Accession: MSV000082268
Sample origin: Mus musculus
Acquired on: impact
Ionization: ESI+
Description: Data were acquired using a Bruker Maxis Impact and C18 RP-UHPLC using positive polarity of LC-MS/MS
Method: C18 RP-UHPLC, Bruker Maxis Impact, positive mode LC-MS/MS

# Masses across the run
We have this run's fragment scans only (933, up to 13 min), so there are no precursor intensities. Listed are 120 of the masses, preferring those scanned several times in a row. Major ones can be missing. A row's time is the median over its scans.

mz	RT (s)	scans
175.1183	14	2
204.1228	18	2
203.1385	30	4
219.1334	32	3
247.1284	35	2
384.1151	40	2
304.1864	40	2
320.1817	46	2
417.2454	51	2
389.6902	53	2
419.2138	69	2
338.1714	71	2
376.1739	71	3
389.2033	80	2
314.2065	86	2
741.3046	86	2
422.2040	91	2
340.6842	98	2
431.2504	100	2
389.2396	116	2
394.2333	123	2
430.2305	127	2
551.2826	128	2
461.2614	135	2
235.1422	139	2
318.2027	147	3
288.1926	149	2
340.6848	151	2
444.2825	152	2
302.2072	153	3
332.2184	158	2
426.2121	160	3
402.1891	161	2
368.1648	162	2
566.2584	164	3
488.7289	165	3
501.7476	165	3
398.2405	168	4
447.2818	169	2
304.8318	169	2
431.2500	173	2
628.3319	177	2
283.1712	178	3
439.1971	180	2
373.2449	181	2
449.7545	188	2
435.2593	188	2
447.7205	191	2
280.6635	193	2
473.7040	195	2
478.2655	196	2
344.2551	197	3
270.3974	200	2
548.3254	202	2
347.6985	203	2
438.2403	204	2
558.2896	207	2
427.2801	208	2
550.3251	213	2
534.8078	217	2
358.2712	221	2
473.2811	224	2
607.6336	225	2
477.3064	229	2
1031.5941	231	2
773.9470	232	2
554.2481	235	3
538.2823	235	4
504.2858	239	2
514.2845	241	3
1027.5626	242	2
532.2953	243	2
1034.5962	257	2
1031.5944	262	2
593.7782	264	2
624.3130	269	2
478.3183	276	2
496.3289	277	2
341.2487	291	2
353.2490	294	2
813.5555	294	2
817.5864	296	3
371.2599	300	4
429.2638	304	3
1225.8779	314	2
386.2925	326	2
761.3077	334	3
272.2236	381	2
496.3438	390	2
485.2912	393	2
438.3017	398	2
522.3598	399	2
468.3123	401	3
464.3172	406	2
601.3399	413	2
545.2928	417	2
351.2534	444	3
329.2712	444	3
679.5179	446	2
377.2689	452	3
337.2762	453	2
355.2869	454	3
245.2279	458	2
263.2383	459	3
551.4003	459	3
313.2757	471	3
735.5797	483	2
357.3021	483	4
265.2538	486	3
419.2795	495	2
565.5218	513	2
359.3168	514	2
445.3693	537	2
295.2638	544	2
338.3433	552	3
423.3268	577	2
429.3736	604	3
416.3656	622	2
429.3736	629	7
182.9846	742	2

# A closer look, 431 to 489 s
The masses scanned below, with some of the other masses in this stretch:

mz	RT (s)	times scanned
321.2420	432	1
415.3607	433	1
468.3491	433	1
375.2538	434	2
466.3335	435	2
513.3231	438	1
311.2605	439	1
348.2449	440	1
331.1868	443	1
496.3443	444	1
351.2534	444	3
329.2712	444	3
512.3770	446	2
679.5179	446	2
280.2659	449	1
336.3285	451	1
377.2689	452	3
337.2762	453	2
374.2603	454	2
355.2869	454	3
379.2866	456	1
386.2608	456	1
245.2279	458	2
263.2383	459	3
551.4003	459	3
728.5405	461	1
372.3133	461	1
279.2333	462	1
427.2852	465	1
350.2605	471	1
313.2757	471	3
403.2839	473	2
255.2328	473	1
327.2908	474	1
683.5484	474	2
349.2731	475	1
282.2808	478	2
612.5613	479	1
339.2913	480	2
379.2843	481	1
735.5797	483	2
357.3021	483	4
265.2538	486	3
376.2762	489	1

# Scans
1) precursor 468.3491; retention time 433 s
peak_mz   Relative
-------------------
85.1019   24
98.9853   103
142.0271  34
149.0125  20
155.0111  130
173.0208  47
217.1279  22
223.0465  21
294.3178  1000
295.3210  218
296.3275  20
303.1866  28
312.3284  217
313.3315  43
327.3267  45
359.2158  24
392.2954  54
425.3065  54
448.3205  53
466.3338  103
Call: Probably LPE O-18:0, C23H50NO6P, as [M+H]+. Estimated probability 0.87.
Peaks:
  m/z 98.9853 H4O4P+
  m/z 155.0111 C3H8O5P+
  m/z 173.0208 C3H10O6P+
  m/z 294.3178 C20H40N+
  m/z 312.3284 C20H42NO+
  m/z 327.3267 C21H43O2+
  m/z 392.2954 C20H43NO4P+ (loss of C3H8O2)
  m/z 425.3065 C21H46O6P+ (loss of C2H5N)

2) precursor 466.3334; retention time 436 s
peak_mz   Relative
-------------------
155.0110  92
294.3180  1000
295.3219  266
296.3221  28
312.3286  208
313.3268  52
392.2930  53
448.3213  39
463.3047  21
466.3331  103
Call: C23H49NO6P+; most likely C23H48NO6P as [M+H]+. No structure assigned. Estimated probability 0.98. Likely class: Glycerophospholipids.
Possible structures for C23H48NO6P [M+H]+ (probability):
  CCCCCCCCC=CCCCCCCCCNCCOP(=O)(O)OCC(O)CO (in silico) 9%
  other 91%
Peaks:
  m/z 155.0110 C3H8O5P+
  m/z 294.3180 C20H40N+
  m/z 312.3286 C20H42NO+
  m/z 392.2930 C20H43NO4P+ (loss of C3H6O2)
  m/z 466.3331 C23H49NO6P+ (precursor)

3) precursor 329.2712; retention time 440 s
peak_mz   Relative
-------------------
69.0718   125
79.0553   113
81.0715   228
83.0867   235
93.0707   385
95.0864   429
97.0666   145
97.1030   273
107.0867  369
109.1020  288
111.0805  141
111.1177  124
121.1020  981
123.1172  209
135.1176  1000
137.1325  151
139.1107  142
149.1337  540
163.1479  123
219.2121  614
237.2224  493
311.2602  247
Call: C19H37O4+; most likely C19H36O4 as [M+H]+. No structure assigned. Estimated probability 0.99. Likely class: Glycerolipids.
Peaks:
  m/z 79.0553 C6H7+
  m/z 81.0715 C6H9+
  m/z 83.0867 C6H11+
  m/z 93.0707 C7H9+
  m/z 95.0864 C7H11+
  m/z 107.0867 C8H11+
  m/z 109.1020 C8H13+
  m/z 111.0805 C7H11O+
  m/z 111.1177 C8H15+
  m/z 121.1020 C9H13+
  m/z 123.1172 C9H15+
  m/z 135.1176 C10H15+
  m/z 137.1325 C10H17+
  m/z 139.1107 C9H15O+
  m/z 149.1337 C11H17+
  m/z 163.1479 C12H19+
  m/z 219.2121 C16H27+
  m/z 237.2224 C16H29O+ (loss of C3H8O3)
  m/z 311.2602 C19H35O3+ (loss of H2O)

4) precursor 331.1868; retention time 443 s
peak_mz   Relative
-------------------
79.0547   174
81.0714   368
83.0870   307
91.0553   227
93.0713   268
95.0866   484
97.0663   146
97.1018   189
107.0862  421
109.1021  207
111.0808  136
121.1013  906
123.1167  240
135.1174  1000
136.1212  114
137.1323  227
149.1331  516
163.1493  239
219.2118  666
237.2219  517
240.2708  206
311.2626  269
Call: Low-mass fragments fit 163.1493 C12H19+, 149.1331 C11H17+, 135.1174 C10H15+, 121.1013 C9H13+, 109.1021 C8H13+, 107.0862 C8H11+, 97.1018 C7H13+, 97.0663 C6H9O+, 95.0866 C7H11+, 93.0713 C7H9+, 91.0553 C7H7+, 83.0870 C6H11+, 81.0714 C6H9+, 79.0547 C6H7+. Often a marker: 91.0553 (benzyl or tropylium); isomers are possible.

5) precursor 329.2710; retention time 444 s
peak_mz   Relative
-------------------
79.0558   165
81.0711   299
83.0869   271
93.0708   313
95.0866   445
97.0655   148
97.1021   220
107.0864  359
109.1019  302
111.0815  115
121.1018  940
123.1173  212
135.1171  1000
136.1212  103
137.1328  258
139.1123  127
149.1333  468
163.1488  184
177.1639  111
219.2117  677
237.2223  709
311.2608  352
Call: C19H37O4+; most likely C19H36O4 as [M+H]+. No structure assigned. Estimated probability 0.99. Likely class: Glycerolipids.
Peaks:
  m/z 79.0558 C6H7+
  m/z 81.0711 C6H9+
  m/z 83.0869 C6H11+
  m/z 93.0708 C7H9+
  m/z 95.0866 C7H11+
  m/z 97.0655 C6H9O+
  m/z 97.1021 C7H13+
  m/z 107.0864 C8H11+
  m/z 109.1019 C8H13+
  m/z 111.0815 C7H11O+
  m/z 121.1018 C9H13+
  m/z 123.1173 C9H15+
  m/z 135.1171 C10H15+
  m/z 137.1328 C10H17+
  m/z 139.1123 C9H15O+
  m/z 149.1333 C11H17+
  m/z 163.1488 C12H19+
  m/z 177.1639 C13H21+
  m/z 219.2117 C16H27+
  m/z 237.2223 C16H29O+ (loss of C3H8O3)
  m/z 311.2608 C19H35O3+ (loss of H2O)

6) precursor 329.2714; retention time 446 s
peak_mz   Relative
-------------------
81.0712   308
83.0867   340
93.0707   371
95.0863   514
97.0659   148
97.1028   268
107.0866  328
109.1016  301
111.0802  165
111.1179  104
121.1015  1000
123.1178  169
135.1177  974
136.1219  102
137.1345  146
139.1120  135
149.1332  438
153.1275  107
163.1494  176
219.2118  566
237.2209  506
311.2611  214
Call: C19H37O4+; most likely C19H36O4 as [M+H]+. No structure assigned. Estimated probability 0.99. Likely class: Glycerolipids.
Peaks:
  m/z 81.0712 C6H9+
  m/z 83.0867 C6H11+
  m/z 93.0707 C7H9+
  m/z 95.0863 C7H11+
  m/z 97.0659 C6H9O+
  m/z 97.1028 C7H13+
  m/z 107.0866 C8H11+
  m/z 109.1016 C8H13+
  m/z 111.0802 C7H11O+
  m/z 111.1179 C8H15+
  m/z 121.1015 C9H13+
  m/z 123.1178 C9H15+
  m/z 135.1177 C10H15+
  m/z 139.1120 C9H15O+
  m/z 149.1332 C11H17+
  m/z 153.1275 C10H17O+
  m/z 163.1494 C12H19+
  m/z 219.2118 C16H27+
  m/z 237.2209 C16H29O+ (loss of C3H8O3)
  m/z 311.2611 C19H35O3+ (loss of H2O)

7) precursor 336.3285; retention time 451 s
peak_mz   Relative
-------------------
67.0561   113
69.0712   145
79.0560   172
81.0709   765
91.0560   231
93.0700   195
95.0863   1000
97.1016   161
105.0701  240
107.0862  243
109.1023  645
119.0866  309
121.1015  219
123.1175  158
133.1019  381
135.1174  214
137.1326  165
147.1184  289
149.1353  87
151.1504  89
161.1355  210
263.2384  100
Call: The ion is C22H42NO+. Estimated probability 0.92.
Peaks:
  m/z 69.0712 C5H9+
  m/z 81.0709 C6H9+
  m/z 93.0700 C7H9+
  m/z 95.0863 C7H11+
  m/z 97.1016 C7H13+
  m/z 105.0701 C8H9+
  m/z 107.0862 C8H11+
  m/z 109.1023 C8H13+
  m/z 119.0866 C9H11+
  m/z 121.1015 C9H13+
  m/z 123.1175 C9H15+
  m/z 133.1019 C10H13+
  m/z 135.1174 C10H15+
  m/z 137.1326 C10H17+
  m/z 147.1184 C11H15+
  m/z 263.2384 C18H31O+ (loss of C4H11N)

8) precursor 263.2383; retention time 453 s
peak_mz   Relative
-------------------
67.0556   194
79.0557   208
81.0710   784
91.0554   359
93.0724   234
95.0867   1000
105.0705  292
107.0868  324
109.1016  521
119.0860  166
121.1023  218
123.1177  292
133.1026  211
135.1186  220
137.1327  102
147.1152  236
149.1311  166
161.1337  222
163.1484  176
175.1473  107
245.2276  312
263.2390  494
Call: Best ion formula, uncertain: C18H31O+. Estimated probability 0.80.
Peaks:
  m/z 67.0556 C5H7+
  m/z 79.0557 C6H7+
  m/z 81.0710 C6H9+
  m/z 91.0554 C7H7+
  m/z 95.0867 C7H11+
  m/z 105.0705 C8H9+
  m/z 107.0868 C8H11+
  m/z 109.1016 C8H13+
  m/z 119.0860 C9H11+
  m/z 121.1023 C9H13+
  m/z 123.1177 C9H15+
  m/z 133.1026 C10H13+
  m/z 135.1186 C10H15+
  m/z 137.1327 C10H17+
  m/z 161.1337 C12H17+
  m/z 163.1484 C12H19+
  m/z 175.1473 C13H19+ (loss of C5H12O)
  m/z 245.2276 C18H29+ (loss of H2O)
  m/z 263.2390 C18H31O+ (precursor)

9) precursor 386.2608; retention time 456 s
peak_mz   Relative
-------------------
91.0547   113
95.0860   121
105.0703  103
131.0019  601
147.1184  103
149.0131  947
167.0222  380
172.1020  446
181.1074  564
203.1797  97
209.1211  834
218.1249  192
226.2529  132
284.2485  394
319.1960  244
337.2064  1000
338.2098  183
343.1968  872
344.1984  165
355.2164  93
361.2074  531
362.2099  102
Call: Low-mass fragments fit 147.1184 C11H15+, 105.0703 C8H9+, 95.0860 C7H11+, 91.0547 C7H7+.

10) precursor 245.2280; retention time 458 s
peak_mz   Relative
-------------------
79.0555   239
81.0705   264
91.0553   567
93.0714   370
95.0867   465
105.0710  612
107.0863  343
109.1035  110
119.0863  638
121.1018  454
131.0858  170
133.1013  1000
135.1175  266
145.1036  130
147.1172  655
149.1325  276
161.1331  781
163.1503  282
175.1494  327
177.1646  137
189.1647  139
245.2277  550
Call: The ion is C18H29+. Estimated probability 1.00.
Peaks:
  m/z 79.0555 C6H7+
  m/z 81.0705 C6H9+
  m/z 91.0553 C7H7+
  m/z 93.0714 C7H9+
  m/z 95.0867 C7H11+
  m/z 105.0710 C8H9+
  m/z 107.0863 C8H11+
  m/z 119.0863 C9H11+
  m/z 121.1018 C9H13+
  m/z 131.0858 C10H11+
  m/z 133.1013 C10H13+
  m/z 135.1175 C10H15+
  m/z 147.1172 C11H15+ (loss of C7H14)
  m/z 149.1325 C11H17+ (loss of C7H12)
  m/z 161.1331 C12H17+ (loss of C6H12)
  m/z 175.1494 C13H19+ (loss of C5H10)
  m/z 177.1646 C13H21+ (loss of C5H8)
  m/z 189.1647 C14H21+ (loss of C4H8)
  m/z 245.2277 C18H29+ (precursor)

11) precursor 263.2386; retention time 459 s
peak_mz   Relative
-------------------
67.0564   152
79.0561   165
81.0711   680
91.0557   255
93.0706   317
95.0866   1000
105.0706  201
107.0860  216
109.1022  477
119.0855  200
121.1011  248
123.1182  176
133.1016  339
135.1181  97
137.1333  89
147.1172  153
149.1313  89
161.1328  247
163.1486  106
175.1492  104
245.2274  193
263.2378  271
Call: The ion is C18H31O+. Estimated probability 1.00. Likely class: Fatty Acyls.
Peaks:
  m/z 81.0711 C6H9+
  m/z 91.0557 C7H7+
  m/z 93.0706 C7H9+
  m/z 95.0866 C7H11+
  m/z 105.0706 C8H9+
  m/z 107.0860 C8H11+
  m/z 109.1022 C8H13+
  m/z 119.0855 C9H11+
  m/z 121.1011 C9H13+
  m/z 123.1182 C9H15+
  m/z 133.1016 C10H13+
  m/z 135.1181 C10H15+
  m/z 137.1333 C10H17+
  m/z 147.1172 C11H15+
  m/z 161.1328 C12H17+
  m/z 163.1486 C12H19+
  m/z 175.1492 C13H19+ (loss of C5H12O)
  m/z 245.2274 C18H29+ (loss of H2O)
  m/z 263.2378 C18H31O+ (precursor)

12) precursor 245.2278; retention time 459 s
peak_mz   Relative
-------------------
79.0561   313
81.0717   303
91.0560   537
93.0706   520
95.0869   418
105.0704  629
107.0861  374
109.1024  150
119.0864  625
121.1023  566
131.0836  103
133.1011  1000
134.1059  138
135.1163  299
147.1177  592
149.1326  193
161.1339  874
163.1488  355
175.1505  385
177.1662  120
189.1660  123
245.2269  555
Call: The ion is C18H29+. Estimated probability 1.00.
Peaks:
  m/z 93.0706 C7H9+
  m/z 95.0869 C7H11+
  m/z 105.0704 C8H9+
  m/z 107.0861 C8H11+
  m/z 109.1024 C8H13+
  m/z 119.0864 C9H11+
  m/z 121.1023 C9H13+
  m/z 133.1011 C10H13+
  m/z 135.1163 C10H15+
  m/z 147.1177 C11H15+ (loss of C7H14)
  m/z 149.1326 C11H17+ (loss of C7H12)
  m/z 161.1339 C12H17+ (loss of C6H12)
  m/z 163.1488 C12H19+ (loss of C6H10)
  m/z 189.1660 C14H21+ (loss of C4H8)
  m/z 245.2269 C18H29+ (precursor)

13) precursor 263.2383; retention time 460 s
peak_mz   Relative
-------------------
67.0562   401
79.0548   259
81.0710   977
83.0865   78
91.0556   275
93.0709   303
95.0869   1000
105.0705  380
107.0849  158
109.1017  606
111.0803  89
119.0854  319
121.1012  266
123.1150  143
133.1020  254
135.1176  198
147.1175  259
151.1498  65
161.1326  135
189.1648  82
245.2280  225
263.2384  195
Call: The ion is C18H31O+. Estimated probability 1.00. Likely class: Fatty Acyls.
Peaks:
  m/z 79.0548 C6H7+
  m/z 81.0710 C6H9+
  m/z 83.0865 C6H11+
  m/z 91.0556 C7H7+
  m/z 93.0709 C7H9+
  m/z 95.0869 C7H11+
  m/z 105.0705 C8H9+
  m/z 107.0849 C8H11+
  m/z 109.1017 C8H13+
  m/z 111.0803 C7H11O+
  m/z 119.0854 C9H11+
  m/z 121.1012 C9H13+
  m/z 133.1020 C10H13+
  m/z 135.1176 C10H15+
  m/z 147.1175 C11H15+
  m/z 151.1498 C11H19+
  m/z 161.1326 C12H17+
  m/z 189.1648 C14H21+ (loss of C4H10O)
  m/z 245.2280 C18H29+ (loss of H2O)
  m/z 263.2384 C18H31O+ (precursor)

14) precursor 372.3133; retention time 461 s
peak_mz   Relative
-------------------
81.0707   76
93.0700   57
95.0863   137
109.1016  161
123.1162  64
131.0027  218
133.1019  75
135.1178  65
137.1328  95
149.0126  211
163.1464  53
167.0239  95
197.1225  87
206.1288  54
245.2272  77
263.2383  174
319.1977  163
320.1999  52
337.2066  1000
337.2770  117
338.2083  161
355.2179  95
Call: The ion is C21H42NO4+. Some main peaks are unassigned, so the spectrum may be mixed.

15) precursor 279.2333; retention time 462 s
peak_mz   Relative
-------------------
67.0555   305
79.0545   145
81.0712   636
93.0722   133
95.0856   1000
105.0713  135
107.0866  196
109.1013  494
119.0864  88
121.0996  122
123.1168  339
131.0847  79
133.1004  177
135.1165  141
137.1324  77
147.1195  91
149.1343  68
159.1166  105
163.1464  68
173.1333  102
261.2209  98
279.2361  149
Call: Probably FA 18:3, C18H30O2, as [M+H]+. Estimated probability 0.81.
Peaks:
  m/z 67.0555 C5H7+
  m/z 79.0545 C6H7+
  m/z 81.0712 C6H9+
  m/z 95.0856 C7H11+
  m/z 105.0713 C8H9+
  m/z 107.0866 C8H11+
  m/z 109.1013 C8H13+
  m/z 119.0864 C9H11+
  m/z 123.1168 C9H15+
  m/z 131.0847 C10H11+
  m/z 133.1004 C10H13+
  m/z 135.1165 C10H15+
  m/z 137.1324 C10H17+
  m/z 149.1343 C11H17+
  m/z 261.2209 C18H29O+ (loss of H2O)

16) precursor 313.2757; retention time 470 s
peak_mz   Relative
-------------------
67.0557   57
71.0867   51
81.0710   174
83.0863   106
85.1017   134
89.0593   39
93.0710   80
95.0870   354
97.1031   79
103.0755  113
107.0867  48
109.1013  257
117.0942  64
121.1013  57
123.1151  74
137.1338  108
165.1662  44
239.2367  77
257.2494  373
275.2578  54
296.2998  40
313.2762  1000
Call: The ion is C19H37O3+. Estimated probability 1.00.
Peaks:
  m/z 67.0557 C5H7+
  m/z 71.0867 C5H11+
  m/z 81.0710 C6H9+
  m/z 83.0863 C6H11+
  m/z 85.1017 C6H13+
  m/z 93.0710 C7H9+
  m/z 95.0870 C7H11+
  m/z 103.0755 C5H11O2+
  m/z 107.0867 C8H11+
  m/z 109.1013 C8H13+
  m/z 121.1013 C9H13+
  m/z 137.1338 C10H17+
  m/z 239.2367 C16H31O+ (loss of C3H6O2)
  m/z 257.2494 C16H33O2+ (loss of C3H4O)
  m/z 275.2578 C16H35O3+ (loss of C3H2)
  m/z 313.2762 C19H37O3+ (precursor)

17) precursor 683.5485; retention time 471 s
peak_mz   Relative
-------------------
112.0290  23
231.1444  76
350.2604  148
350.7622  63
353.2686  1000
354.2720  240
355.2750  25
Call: The ion is C38H76NaO8+. Estimated probability 0.99.

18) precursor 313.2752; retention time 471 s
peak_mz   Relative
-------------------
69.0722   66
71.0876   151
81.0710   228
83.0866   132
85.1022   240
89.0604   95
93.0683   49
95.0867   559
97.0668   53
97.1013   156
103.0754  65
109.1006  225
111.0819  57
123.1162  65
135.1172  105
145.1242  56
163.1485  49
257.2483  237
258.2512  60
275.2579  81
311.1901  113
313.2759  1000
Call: The ion is C19H37O3+. Estimated probability 1.00. Likely class: Glycerolipids.
Peaks:
  m/z 81.0710 C6H9+
  m/z 83.0866 C6H11+
  m/z 85.1022 C6H13+
  m/z 95.0867 C7H11+
  m/z 97.1013 C7H13+
  m/z 103.0754 C5H11O2+
  m/z 109.1006 C8H13+
  m/z 111.0819 C7H11O+
  m/z 123.1162 C9H15+
  m/z 135.1172 C10H15+
  m/z 163.1485 C12H19+
  m/z 257.2483 C16H33O2+ (loss of C3H4O)
  m/z 275.2579 C16H35O3+ (loss of C3H2)
  m/z 313.2759 C19H37O3+ (precursor)

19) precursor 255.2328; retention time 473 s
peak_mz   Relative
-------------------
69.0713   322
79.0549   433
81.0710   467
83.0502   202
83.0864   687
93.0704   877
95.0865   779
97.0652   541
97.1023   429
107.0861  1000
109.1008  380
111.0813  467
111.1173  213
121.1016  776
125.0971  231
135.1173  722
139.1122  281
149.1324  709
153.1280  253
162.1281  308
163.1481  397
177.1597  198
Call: The ion is C16H31O2+. Estimated probability 1.00. Likely class: Fatty Acyls.
Peaks:
  m/z 69.0713 C5H9+
  m/z 79.0549 C6H7+
  m/z 81.0710 C6H9+
  m/z 83.0502 C5H7O+
  m/z 83.0864 C6H11+
  m/z 93.0704 C7H9+
  m/z 95.0865 C7H11+
  m/z 97.0652 C6H9O+
  m/z 97.1023 C7H13+
  m/z 107.0861 C8H11+
  m/z 109.1008 C8H13+
  m/z 111.0813 C7H11O+
  m/z 111.1173 C8H15+
  m/z 121.1016 C9H13+
  m/z 125.0971 C8H13O+
  m/z 135.1173 C10H15+
  m/z 139.1122 C9H15O+
  m/z 153.1280 C10H17O+

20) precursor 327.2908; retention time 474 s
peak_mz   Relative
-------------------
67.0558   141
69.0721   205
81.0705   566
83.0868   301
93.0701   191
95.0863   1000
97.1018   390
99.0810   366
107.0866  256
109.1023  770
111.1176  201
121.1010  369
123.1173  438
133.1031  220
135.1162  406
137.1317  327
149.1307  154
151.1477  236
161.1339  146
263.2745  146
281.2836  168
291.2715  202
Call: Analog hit: FA 18:1 | [M+H]+ | delta +44.0262 | +C2H4O. That gives C20H38O3 ([M+H]+). The link is tentative.
Peaks:
  m/z 67.0558 C5H7+
  m/z 81.0705 C6H9+
  m/z 83.0868 C6H11+
  m/z 93.0701 C7H9+
  m/z 95.0863 C7H11+
  m/z 97.1018 C7H13+
  m/z 99.0810 C6H11O+
  m/z 107.0866 C8H11+
  m/z 109.1023 C8H13+
  m/z 111.1176 C8H15+
  m/z 121.1010 C9H13+
  m/z 123.1173 C9H15+
  m/z 135.1162 C10H15+
  m/z 137.1317 C10H17+
  m/z 151.1477 C11H19+
  m/z 291.2715 C20H35O+ (loss of 2 H2O)

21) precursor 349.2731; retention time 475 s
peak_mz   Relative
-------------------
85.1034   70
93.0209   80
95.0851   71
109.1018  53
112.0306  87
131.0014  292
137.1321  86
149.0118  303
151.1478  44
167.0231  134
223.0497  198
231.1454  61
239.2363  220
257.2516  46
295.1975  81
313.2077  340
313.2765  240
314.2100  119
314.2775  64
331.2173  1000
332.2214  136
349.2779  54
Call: Comes out with scan 20, and together they fit one molecule, C20H38O3, as [M+H]+ there and [M+Na]+ here. So this ion is probably C20H38NaO3+.

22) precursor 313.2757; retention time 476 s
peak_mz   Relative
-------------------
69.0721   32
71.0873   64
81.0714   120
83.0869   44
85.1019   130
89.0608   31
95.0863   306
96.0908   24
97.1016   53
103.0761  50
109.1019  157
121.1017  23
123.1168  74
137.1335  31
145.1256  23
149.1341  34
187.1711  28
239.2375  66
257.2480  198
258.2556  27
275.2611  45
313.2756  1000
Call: The ion is C19H37O3+. Estimated probability 1.00.
Peaks:
  m/z 81.0714 C6H9+
  m/z 83.0869 C6H11+
  m/z 85.1019 C6H13+
  m/z 95.0863 C7H11+
  m/z 97.1016 C7H13+
  m/z 103.0761 C5H11O2+
  m/z 109.1019 C8H13+
  m/z 121.1017 C9H13+
  m/z 123.1168 C9H15+
  m/z 137.1335 C10H17+
  m/z 149.1341 C11H17+
  m/z 187.1711 C11H23O2+
  m/z 239.2375 C16H31O+ (loss of C3H6O2)
  m/z 257.2480 C16H33O2+ (loss of C3H4O)
  m/z 275.2611 C16H35O3+ (loss of C3H2)
  m/z 313.2756 C19H37O3+ (precursor)

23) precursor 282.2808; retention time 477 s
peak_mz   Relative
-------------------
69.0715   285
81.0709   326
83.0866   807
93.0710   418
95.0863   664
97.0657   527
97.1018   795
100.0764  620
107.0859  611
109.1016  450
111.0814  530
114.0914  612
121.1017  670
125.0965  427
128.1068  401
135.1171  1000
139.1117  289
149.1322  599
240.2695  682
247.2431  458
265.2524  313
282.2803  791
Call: The ion is C18H36NO+. Estimated probability 1.00.
Peaks:
  m/z 69.0715 C5H9+
  m/z 81.0709 C6H9+
  m/z 83.0866 C6H11+
  m/z 93.0710 C7H9+
  m/z 95.0863 C7H11+
  m/z 97.0657 C6H9O+
  m/z 97.1018 C7H13+
  m/z 100.0764 C5H10NO+
  m/z 107.0859 C8H11+
  m/z 109.1016 C8H13+
  m/z 111.0814 C7H11O+
  m/z 114.0914 C6H12NO+
  m/z 121.1017 C9H13+
  m/z 125.0965 C8H13O+
  m/z 128.1068 C7H14NO+
  m/z 135.1171 C10H15+
  m/z 139.1117 C9H15O+
  m/z 149.1322 C11H17+
  m/z 240.2695 C16H34N+ (loss of C2H2O)
  m/z 247.2431 C18H31+ (loss of H2O + NH3)
  m/z 265.2524 C18H33O+ (loss of NH3)
  m/z 282.2803 C18H36NO+ (precursor)

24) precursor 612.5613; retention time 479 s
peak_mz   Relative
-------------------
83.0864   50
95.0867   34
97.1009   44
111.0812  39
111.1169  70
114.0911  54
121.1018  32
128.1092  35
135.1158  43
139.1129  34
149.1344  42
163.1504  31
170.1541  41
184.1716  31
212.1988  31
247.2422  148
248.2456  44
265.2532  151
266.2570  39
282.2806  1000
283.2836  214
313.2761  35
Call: Best ion formula, uncertain: C37H74NO5+. Estimated probability 0.83. Likely class: Glycerolipids.
Peaks:
  m/z 83.0864 C6H11+
  m/z 97.1009 C7H13+
  m/z 111.1169 C8H15+
  m/z 135.1158 C10H15+
  m/z 170.1541 C10H20NO+
  m/z 247.2422 C18H31+
  m/z 265.2532 C18H33O+
  m/z 282.2806 C18H36NO+

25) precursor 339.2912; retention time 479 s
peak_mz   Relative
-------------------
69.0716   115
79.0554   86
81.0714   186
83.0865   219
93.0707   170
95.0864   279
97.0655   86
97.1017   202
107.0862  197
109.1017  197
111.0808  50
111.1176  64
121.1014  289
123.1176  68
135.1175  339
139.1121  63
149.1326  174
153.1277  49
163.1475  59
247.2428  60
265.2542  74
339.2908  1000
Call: The ion is C21H39O3+. Estimated probability 1.00.
Peaks:
  m/z 79.0554 C6H7+
  m/z 81.0714 C6H9+
  m/z 83.0865 C6H11+
  m/z 93.0707 C7H9+
  m/z 95.0864 C7H11+
  m/z 97.0655 C6H9O+
  m/z 97.1017 C7H13+
  m/z 107.0862 C8H11+
  m/z 109.1017 C8H13+
  m/z 111.0808 C7H11O+
  m/z 111.1176 C8H15+
  m/z 121.1014 C9H13+
  m/z 123.1176 C9H15+
  m/z 135.1175 C10H15+
  m/z 139.1121 C9H15O+
  m/z 149.1326 C11H17+
  m/z 153.1277 C10H17O+
  m/z 163.1475 C12H19+
  m/z 247.2428 C18H31+ (loss of C3H8O3)
  m/z 265.2542 C18H33O+ (loss of C3H6O2)
  m/z 339.2908 C21H39O3+ (precursor)

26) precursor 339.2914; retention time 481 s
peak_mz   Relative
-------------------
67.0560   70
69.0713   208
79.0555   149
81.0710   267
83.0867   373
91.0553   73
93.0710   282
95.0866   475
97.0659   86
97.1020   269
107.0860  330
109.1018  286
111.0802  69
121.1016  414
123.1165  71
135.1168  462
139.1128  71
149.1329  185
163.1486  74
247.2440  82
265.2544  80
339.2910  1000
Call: The ion is C21H39O3+. Estimated probability 1.00. Likely class: Glycerolipids.
Peaks:
  m/z 69.0713 C5H9+
  m/z 79.0555 C6H7+
  m/z 81.0710 C6H9+
  m/z 83.0867 C6H11+
  m/z 91.0553 C7H7+
  m/z 93.0710 C7H9+
  m/z 95.0866 C7H11+
  m/z 97.0659 C6H9O+
  m/z 97.1020 C7H13+
  m/z 107.0860 C8H11+
  m/z 109.1018 C8H13+
  m/z 111.0802 C7H11O+
  m/z 121.1016 C9H13+
  m/z 123.1165 C9H15+
  m/z 135.1168 C10H15+
  m/z 139.1128 C9H15O+
  m/z 149.1329 C11H17+
  m/z 163.1486 C12H19+
  m/z 247.2440 C18H31+ (loss of C3H8O3)
  m/z 265.2544 C18H33O+ (loss of C3H6O2)
  m/z 339.2910 C21H39O3+ (precursor)

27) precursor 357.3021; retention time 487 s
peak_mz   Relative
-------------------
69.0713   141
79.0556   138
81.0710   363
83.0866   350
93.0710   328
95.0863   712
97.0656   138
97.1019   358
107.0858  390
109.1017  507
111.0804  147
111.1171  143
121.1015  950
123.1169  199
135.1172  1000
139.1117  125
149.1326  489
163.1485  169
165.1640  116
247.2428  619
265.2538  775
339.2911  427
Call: C21H40O4, seen as [M+H]+: MG 18:1. Belongs to monoacylglycerol.
Peaks:
  m/z 81.0710 C6H9+
  m/z 83.0866 C6H11+
  m/z 93.0710 C7H9+
  m/z 95.0863 C7H11+
  m/z 97.0656 C6H9O+
  m/z 97.1019 C7H13+
  m/z 107.0858 C8H11+
  m/z 109.1017 C8H13+
  m/z 111.0804 C7H11O+
  m/z 111.1171 C8H15+
  m/z 121.1015 C9H13+
  m/z 123.1169 C9H15+
  m/z 135.1172 C10H15+
  m/z 139.1117 C9H15O+
  m/z 149.1326 C11H17+
  m/z 163.1485 C12H19+
  m/z 165.1640 C12H21+
  m/z 247.2428 C18H31+
  m/z 265.2538 C18H33O+ (loss of C3H8O3)
  m/z 339.2911 C21H39O3+ (loss of H2O)

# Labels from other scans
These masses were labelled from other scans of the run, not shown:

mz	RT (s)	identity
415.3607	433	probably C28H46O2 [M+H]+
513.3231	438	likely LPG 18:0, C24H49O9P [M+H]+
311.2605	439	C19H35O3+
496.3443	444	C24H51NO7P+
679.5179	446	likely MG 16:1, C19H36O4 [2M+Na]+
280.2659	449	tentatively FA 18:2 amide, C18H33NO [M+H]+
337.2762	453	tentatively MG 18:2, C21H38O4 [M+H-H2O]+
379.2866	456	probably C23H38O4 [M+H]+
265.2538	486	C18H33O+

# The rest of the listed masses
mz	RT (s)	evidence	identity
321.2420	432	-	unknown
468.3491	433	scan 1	likely LPE O-18:0, C23H50NO6P [M+H]+
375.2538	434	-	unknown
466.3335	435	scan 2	probably C23H48NO6P [M+H]+
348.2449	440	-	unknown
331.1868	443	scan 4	unknown
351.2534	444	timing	probably [M+Na]+ of the molecule that gives 679.5179 (likely MG 16:1)
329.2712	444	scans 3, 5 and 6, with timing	probably [M+H]+ of the molecule that gives 679.5179 (likely MG 16:1)
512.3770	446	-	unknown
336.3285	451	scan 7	C22H42NO+
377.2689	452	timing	probably [M+Na]+ of the molecule that gives 337.2762 (tentatively MG 18:2)
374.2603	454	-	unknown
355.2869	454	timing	probably [M+H]+ of the molecule that gives 337.2762 (tentatively MG 18:2)
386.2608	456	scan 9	unknown
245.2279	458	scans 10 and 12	C18H29+
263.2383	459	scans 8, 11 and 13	tentatively C18H31O+
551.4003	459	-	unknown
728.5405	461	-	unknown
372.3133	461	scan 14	probably C21H42NO4+ (the spectrum may be mixed)
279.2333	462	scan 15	likely FA 18:3, C18H30O2 [M+H]+
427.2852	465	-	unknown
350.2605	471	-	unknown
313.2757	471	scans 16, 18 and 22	C19H37O3+
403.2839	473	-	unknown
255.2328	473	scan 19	C16H31O2+
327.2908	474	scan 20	probably C20H38O3 [M+H]+
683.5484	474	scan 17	C38H76NaO8+
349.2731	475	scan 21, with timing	probably [M+Na]+ of the molecule that gives 327.2908 (C20H38O3)
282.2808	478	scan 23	C18H36NO+
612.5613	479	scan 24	tentatively C37H74NO5+
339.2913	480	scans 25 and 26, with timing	probably [M+H-H2O]+ of the molecule that gives 357.3021 (putatively MG 18:1)
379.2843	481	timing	probably [M+Na]+ of the molecule that gives 357.3021 (putatively MG 18:1)
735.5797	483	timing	probably [2M+Na]+ of the molecule that gives 357.3021 (putatively MG 18:1)
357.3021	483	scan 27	putatively MG 18:1, C21H40O4 [M+H]+
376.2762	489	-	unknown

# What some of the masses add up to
- At 446 s, 3 masses probably come from one molecule, likely MG 16:1 (C19H36O4): 679.5179 [2M+Na]+, 329.2712 [M+H]+ and 351.2534 [M+Na]+.
- At 453 s, 3 masses probably come from one molecule, tentatively MG 18:2 (C21H38O4): 337.2762 [M+H-H2O]+, 355.2869 [M+H]+ and 377.2689 [M+Na]+.
- At 474 s, 2 masses probably come from one molecule, C20H38O3: 327.2908 [M+H]+ and 349.2731 [M+Na]+.
- At 483 s, 4 masses probably come from one molecule, putatively MG 18:1 (C21H40O4): 357.3021 [M+H]+, 379.2843 [M+Na]+, 339.2913 [M+H-H2O]+ and 735.5797 [2M+Na]+.